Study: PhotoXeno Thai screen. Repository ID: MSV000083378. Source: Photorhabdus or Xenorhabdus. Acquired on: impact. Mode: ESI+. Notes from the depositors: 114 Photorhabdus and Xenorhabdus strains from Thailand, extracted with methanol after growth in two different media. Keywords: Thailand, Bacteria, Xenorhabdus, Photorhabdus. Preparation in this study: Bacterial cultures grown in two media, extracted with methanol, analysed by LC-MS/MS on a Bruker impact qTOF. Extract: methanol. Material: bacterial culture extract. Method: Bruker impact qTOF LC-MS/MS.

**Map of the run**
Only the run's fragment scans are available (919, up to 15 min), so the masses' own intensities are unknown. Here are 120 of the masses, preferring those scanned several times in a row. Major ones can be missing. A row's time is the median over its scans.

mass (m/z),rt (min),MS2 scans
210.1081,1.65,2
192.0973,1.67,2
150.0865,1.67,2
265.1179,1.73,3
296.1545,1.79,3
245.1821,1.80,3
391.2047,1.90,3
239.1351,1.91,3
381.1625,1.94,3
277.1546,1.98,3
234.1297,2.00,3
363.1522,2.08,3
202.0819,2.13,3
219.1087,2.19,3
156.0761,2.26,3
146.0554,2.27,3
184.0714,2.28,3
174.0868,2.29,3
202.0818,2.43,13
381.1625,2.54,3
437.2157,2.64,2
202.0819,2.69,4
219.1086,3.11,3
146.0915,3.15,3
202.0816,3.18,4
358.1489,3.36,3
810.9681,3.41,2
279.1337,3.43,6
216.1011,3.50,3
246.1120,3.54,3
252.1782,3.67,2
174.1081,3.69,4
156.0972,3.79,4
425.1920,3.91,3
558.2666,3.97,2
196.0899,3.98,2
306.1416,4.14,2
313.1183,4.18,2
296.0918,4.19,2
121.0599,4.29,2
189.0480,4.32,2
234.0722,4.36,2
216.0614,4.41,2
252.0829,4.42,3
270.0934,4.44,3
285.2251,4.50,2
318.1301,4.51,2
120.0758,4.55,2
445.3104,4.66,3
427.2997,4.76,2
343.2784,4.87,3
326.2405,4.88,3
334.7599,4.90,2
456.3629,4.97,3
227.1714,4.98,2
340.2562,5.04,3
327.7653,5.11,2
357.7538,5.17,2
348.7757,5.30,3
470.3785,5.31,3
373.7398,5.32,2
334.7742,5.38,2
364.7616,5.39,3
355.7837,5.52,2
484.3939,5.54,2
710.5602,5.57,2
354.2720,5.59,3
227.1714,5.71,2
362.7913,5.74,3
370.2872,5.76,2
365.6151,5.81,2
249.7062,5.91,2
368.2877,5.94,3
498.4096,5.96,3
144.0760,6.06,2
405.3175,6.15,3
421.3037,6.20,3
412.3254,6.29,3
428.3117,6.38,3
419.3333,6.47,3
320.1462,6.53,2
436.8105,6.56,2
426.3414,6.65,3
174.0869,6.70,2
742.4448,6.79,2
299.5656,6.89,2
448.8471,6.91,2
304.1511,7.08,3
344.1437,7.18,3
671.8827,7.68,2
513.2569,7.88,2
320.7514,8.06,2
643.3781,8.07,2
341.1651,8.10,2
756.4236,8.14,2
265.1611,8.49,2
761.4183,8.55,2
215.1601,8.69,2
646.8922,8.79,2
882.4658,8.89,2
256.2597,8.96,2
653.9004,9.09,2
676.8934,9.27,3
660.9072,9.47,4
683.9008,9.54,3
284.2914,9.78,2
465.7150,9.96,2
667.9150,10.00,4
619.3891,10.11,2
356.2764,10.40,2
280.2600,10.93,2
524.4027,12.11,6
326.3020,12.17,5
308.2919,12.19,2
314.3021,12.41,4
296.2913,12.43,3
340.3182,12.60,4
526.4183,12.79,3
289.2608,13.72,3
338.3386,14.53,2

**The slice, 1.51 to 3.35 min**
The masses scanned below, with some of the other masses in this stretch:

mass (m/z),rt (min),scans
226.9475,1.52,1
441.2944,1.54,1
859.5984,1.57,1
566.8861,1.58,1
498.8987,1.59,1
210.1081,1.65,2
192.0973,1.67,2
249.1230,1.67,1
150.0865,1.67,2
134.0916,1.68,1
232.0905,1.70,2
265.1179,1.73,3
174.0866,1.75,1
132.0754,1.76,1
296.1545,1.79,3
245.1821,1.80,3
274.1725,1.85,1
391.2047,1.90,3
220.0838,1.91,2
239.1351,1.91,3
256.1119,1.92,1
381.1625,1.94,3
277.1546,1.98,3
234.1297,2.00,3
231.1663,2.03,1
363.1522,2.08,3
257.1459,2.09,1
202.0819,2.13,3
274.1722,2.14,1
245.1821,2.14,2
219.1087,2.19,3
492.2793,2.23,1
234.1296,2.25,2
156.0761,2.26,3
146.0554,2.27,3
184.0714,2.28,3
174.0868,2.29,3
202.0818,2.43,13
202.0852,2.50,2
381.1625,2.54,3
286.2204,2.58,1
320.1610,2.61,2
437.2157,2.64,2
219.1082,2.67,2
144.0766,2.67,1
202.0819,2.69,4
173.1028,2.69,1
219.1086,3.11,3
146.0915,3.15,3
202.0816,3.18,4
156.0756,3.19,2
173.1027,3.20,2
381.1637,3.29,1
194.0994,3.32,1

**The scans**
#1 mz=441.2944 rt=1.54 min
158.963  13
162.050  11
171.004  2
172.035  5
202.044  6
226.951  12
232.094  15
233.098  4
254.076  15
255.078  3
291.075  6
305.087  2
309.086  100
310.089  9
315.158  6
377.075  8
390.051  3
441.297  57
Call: Tentative composition C26H42NaO4+. The call may need more than this one scan. Some main peaks are unassigned, so the spectrum may be mixed.

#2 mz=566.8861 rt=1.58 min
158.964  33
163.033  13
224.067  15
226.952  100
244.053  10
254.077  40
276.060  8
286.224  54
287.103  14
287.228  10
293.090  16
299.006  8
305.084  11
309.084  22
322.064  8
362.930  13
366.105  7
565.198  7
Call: Reads as salt cluster ion. This scan alone may not settle the call.

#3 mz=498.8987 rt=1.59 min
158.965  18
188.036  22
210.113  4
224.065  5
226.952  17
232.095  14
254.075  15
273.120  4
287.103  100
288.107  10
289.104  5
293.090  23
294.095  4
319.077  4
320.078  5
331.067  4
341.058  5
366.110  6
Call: Reads as salt cluster ion. This scan alone may not settle the call.

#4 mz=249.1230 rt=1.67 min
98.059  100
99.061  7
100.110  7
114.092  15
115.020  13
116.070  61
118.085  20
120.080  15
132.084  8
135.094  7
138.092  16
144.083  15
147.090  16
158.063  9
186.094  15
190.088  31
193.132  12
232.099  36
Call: Formula candidates: C10H21N2O3S+ 0.42. Neutral losses: C5H7NO3 to 120.080. Low-mass fragments fit 138.092 C8H12NO+, 118.085 C5H12NO2+, 116.070 C5H10NO2+, 100.110 C6H14N+.

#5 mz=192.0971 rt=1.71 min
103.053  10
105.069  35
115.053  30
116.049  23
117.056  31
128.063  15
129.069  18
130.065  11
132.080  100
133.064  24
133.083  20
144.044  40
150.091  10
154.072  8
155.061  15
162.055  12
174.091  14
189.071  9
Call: Tentative composition C9H15NNaO2+. This ion alone may not settle the call.
Peaks:
  m/z 115.053 C9H7+
  m/z 132.080 C9H10N+
  m/z 133.064 C9H9O+
  m/z 150.091 C9H12NO+

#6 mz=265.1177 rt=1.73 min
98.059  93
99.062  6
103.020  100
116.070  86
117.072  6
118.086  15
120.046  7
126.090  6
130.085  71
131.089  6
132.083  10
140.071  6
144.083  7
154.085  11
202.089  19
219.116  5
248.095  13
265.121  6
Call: Tentative composition C10H21N2O4S+. This scan alone may not settle the call.
Peaks:
  m/z 98.059 C5H8NO+
  m/z 103.020 C4H7OS+
  m/z 116.070 C5H10NO2+
  m/z 118.086 C5H12NO2+
  m/z 120.046 C4H10NOS+
  m/z 126.090 C7H12NO+
  m/z 130.085 C6H12NO2+
  m/z 132.083 C6H14NS+
  m/z 140.071 C7H10NO2+
  m/z 144.083 C7H14NS+
  m/z 154.085 C8H12NO2+
  m/z 202.089 C9H16NO2S+
  m/z 219.116 C9H19N2O2S+
  m/z 248.095 C10H18NO4S+
  m/z 265.121 precursor

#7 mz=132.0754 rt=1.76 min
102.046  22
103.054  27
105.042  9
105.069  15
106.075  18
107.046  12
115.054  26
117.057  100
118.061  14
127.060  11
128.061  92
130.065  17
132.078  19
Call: Tentative composition C4H10N3O2+. Some main peaks are unassigned, so the spectrum may be mixed.

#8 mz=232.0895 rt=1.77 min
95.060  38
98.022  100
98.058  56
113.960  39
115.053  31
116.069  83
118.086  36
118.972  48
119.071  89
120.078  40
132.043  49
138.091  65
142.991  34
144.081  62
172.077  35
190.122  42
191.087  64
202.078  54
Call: Neutral losses: CH2O to 202.078. Low-mass fragments fit 116.069 C5H10NO2+.

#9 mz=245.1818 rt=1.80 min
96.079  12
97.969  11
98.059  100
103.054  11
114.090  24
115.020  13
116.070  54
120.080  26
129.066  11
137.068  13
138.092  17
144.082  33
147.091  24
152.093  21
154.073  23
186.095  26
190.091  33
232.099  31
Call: Unknown.

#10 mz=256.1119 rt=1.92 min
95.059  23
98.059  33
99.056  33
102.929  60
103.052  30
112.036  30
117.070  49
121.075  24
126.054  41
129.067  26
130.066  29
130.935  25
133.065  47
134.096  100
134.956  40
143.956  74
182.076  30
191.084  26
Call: Low-mass fragments fit 99.056 C4H7N2O+.

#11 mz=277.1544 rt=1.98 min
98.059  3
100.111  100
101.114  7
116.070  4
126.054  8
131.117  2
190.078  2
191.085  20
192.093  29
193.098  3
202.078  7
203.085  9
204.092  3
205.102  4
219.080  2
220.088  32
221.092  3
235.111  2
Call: Probably not a sample metabolite as such: calcium adduct ion, CaC11H27NO4+.

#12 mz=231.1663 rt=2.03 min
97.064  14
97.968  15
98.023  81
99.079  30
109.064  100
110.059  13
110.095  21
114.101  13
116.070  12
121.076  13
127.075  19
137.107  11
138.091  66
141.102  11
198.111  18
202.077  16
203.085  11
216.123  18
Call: Formula candidates: C11H23N2O3+ 0.11.

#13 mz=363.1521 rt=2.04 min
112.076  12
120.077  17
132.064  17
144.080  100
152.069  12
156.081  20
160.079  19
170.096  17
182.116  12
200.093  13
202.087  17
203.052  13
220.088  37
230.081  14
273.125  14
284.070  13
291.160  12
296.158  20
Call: Tentative composition C18H23N2O6+. This ion alone may not settle the call.
Peaks:
  m/z 112.076 C6H10NO+
  m/z 132.064 C5H10NO3+
  m/z 144.080 C10H10N+
  m/z 152.069 C8H10NO2+
  m/z 156.081 C11H10N+
  m/z 170.096 C12H12N+
  m/z 182.116 C10H16NO2+
  m/z 202.087 C12H12NO2+
  m/z 203.052 C8H11O6+
  m/z 230.081 C13H12NO3+
  m/z 291.160 C17H23O4+

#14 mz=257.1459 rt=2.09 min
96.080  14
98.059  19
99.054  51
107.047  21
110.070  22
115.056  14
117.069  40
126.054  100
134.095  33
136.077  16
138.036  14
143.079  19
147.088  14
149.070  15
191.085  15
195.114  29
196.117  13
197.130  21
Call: Formula candidates: C12H21N2O4+ 0.09.

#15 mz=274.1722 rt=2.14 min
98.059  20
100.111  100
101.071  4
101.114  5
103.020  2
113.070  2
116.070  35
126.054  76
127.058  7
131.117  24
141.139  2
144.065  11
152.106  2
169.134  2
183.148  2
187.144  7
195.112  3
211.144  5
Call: Low-mass fragments fit 116.070 C5H10NO2+, 100.111 C6H14N+.

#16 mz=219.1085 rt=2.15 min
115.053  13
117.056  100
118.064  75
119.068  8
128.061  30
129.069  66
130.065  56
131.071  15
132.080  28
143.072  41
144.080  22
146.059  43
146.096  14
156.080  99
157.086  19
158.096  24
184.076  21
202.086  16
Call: C12H15N2O2+; most likely C12H14N2O2 as [M+H]+. No structure assigned.
Peaks:
  m/z 115.053 C9H7+
  m/z 118.064 C8H8N+
  m/z 129.069 C10H9+
  m/z 130.065 C9H8N+
  m/z 132.080 C9H10N+
  m/z 144.080 C10H10N+
  m/z 146.059 C9H8NO+
  m/z 146.096 C10H12N+
  m/z 156.080 C11H10N+
  m/z 158.096 C11H12N+
  m/z 184.076 C12H10NO+
  m/z 202.086 C12H12NO2+

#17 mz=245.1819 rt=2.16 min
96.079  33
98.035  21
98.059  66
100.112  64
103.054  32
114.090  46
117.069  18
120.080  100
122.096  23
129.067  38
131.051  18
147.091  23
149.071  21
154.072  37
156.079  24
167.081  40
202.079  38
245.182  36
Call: Formula candidates: C12H25N2O3+ 0.10. Low-mass fragments fit 100.112 C6H14N+.

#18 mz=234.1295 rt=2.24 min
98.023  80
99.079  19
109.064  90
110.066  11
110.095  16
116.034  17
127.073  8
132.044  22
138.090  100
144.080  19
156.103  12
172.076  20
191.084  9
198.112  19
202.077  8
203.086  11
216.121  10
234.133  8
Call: C10H20NO5+; most likely C10H19NO5 as [M+H]+. No structure assigned. This scan alone may not settle the call.
Candidates for C10H19NO5 [M+H]+, with the chance of each:
  CC(O)C(C)(C)C(O)C(=O)NCCC(=O)O 19%
  not listed 81%
Peaks:
  m/z 98.023 C4H4NO2+
  m/z 99.079 C6H11O+
  m/z 109.064 C7H9O+
  m/z 110.095 C7H12N+
  m/z 116.034 C4H6NO3+
  m/z 127.073 C7H11O2+
  m/z 132.044 C8H6NO+
  m/z 138.090 C8H12NO+
  m/z 144.080 C10H10N+
  m/z 156.103 C8H14NO2+
  m/z 198.112 C10H16NO3+
  m/z 216.121 C10H18NO4+
  m/z 234.133 precursor

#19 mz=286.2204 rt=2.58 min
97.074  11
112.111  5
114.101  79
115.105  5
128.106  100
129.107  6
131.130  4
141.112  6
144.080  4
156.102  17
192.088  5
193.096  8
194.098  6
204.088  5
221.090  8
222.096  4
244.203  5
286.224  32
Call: Unknown.

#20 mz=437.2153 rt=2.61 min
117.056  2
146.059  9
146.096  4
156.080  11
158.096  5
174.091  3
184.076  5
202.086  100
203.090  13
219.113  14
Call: Tentative composition C24H29N4O4+.
Peaks:
  m/z 146.059 C9H8NO+
  m/z 156.080 C11H10N+
  m/z 158.096 C11H12N+
  m/z 184.076 C12H10NO+
  m/z 202.086 C12H12NO2+
  m/z 219.113 C12H15N2O2+

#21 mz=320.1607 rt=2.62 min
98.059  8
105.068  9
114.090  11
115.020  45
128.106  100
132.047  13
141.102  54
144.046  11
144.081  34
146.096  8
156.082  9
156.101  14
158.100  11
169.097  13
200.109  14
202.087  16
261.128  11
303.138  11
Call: Tentative composition C13H26N3O4S+.
Peaks:
  m/z 98.059 C5H8NO+
  m/z 105.068 C8H9+
  m/z 114.090 C6H12NO+
  m/z 115.020 C5H7OS+
  m/z 128.106 C7H14NO+
  m/z 132.047 C5H10NOS+
  m/z 141.102 C7H13N2O+
  m/z 144.046 C6H10NOS+
  m/z 144.081 C10H10N+
  m/z 146.096 C10H12N+
  m/z 156.082 C8H14NS+
  m/z 156.101 C8H14NO2+
  m/z 158.100 C8H16NS+
  m/z 169.097 C8H13N2O2+
  m/z 200.109 C10H18NOS+
  m/z 202.087 C9H16NO2S+
  m/z 261.128 C11H21N2O3S+
  m/z 303.138 C13H23N2O4S+

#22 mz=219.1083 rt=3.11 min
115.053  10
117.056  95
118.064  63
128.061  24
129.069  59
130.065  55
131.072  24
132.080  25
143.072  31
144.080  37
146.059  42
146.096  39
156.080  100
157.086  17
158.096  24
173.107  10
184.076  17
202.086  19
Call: C12H15N2O2+; most likely C12H14N2O2 as [M+H]+. No structure assigned.
Peaks:
  m/z 115.053 C9H7+
  m/z 118.064 C8H8N+
  m/z 129.069 C10H9+
  m/z 130.065 C9H8N+
  m/z 132.080 C9H10N+
  m/z 144.080 C10H10N+
  m/z 146.059 C9H8NO+
  m/z 146.096 C10H12N+
  m/z 156.080 C11H10N+
  m/z 158.096 C11H12N+
  m/z 173.107 C11H13N2+
  m/z 184.076 C12H10NO+
  m/z 202.086 C12H12NO2+

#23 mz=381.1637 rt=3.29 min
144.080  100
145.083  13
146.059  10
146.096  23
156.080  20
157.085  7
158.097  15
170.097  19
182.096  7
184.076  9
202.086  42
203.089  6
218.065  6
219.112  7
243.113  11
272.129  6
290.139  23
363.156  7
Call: C18H25N2O7+; most likely C18H24N2O7 as [M+H]+. No structure assigned.
Peaks:
  m/z 144.080 C10H10N+
  m/z 146.059 C9H8NO+
  m/z 146.096 C10H12N+
  m/z 156.080 C11H10N+
  m/z 158.097 C11H12N+
  m/z 170.097 C12H12N+
  m/z 182.096 C13H12N+
  m/z 184.076 C12H10NO+
  m/z 202.086 C12H12NO2+
  m/z 218.065 C8H12NO6+
  m/z 219.112 C12H15N2O2+
  m/z 243.113 C14H15N2O2+
  m/z 272.129 C16H18NO3+
  m/z 290.139 C16H20NO4+
  m/z 363.156 C18H23N2O6+

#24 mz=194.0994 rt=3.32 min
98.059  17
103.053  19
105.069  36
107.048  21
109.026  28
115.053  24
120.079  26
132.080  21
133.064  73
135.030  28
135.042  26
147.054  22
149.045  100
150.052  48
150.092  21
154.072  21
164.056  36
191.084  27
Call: Unknown.

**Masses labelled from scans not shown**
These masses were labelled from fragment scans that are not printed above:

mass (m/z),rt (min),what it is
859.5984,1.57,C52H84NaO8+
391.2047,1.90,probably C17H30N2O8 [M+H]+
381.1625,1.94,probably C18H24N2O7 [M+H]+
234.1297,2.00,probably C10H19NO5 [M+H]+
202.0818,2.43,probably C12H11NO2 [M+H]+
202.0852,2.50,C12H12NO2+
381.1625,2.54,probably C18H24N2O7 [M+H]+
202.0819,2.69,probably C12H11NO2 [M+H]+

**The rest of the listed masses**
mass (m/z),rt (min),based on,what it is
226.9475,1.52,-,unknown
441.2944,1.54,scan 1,tentatively C26H42NaO4+ (the spectrum may be mixed)
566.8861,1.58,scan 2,probably a salt cluster ion
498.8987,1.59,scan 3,probably a salt cluster ion
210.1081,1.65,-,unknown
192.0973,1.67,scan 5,tentatively C9H15NNaO2+
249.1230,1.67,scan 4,unknown
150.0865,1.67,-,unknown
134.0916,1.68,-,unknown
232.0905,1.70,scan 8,unknown
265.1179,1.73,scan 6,tentatively C10H21N2O4S+
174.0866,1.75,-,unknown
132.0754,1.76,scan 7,tentatively C4H10N3O2+ (the spectrum may be mixed)
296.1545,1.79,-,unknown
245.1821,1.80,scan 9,unknown
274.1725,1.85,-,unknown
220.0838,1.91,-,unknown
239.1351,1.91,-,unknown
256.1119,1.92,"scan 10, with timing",probably [M+Na]+ of the molecule that gives 234.1297 (C10H19NO5)
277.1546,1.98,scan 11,probably a calcium adduct ion
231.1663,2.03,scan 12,unknown
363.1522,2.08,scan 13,tentatively C18H23N2O6+
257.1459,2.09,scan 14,unknown
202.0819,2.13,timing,probably [M+H-NH3]+ of the molecule that gives 219.1087 (C12H14N2O2)
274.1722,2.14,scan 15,unknown
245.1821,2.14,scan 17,unknown
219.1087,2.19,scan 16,probably C12H14N2O2 [M+H]+
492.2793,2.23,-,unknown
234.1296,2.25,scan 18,probably C10H19NO5 [M+H]+
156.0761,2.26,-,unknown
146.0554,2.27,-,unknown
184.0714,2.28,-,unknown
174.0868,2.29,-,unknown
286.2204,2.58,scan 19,unknown
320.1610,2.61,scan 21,tentatively C13H26N3O4S+
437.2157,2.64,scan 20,tentatively C24H29N4O4+
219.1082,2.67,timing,probably [M+NH4]+ of the molecule that gives 202.0819 (C12H11NO2)
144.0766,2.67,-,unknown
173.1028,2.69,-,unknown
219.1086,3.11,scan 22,probably C12H14N2O2 [M+H]+
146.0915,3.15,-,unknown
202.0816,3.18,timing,probably [M+H-NH3]+ of the molecule that gives 219.1086 (C12H14N2O2)
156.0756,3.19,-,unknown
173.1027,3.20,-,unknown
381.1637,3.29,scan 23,probably C18H24N2O7 [M+H]+
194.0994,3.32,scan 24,unknown

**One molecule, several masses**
- At 2.00 min, 2 masses probably come from one molecule, C10H19NO5: 234.1297 [M+H]+ and 256.1119 [M+Na]+.
- At 2.19 min, 2 masses probably come from one molecule, C12H14N2O2: 219.1087 [M+H]+ and 202.0819 [M+H-NH3]+.
- At 2.69 min, 2 masses probably come from one molecule, C12H11NO2: 202.0819 [M+H]+ and 219.1082 [M+NH4]+.
- At 3.11 min, 2 masses probably come from one molecule, C12H14N2O2: 219.1086 [M+H]+ and 202.0816 [M+H-NH3]+.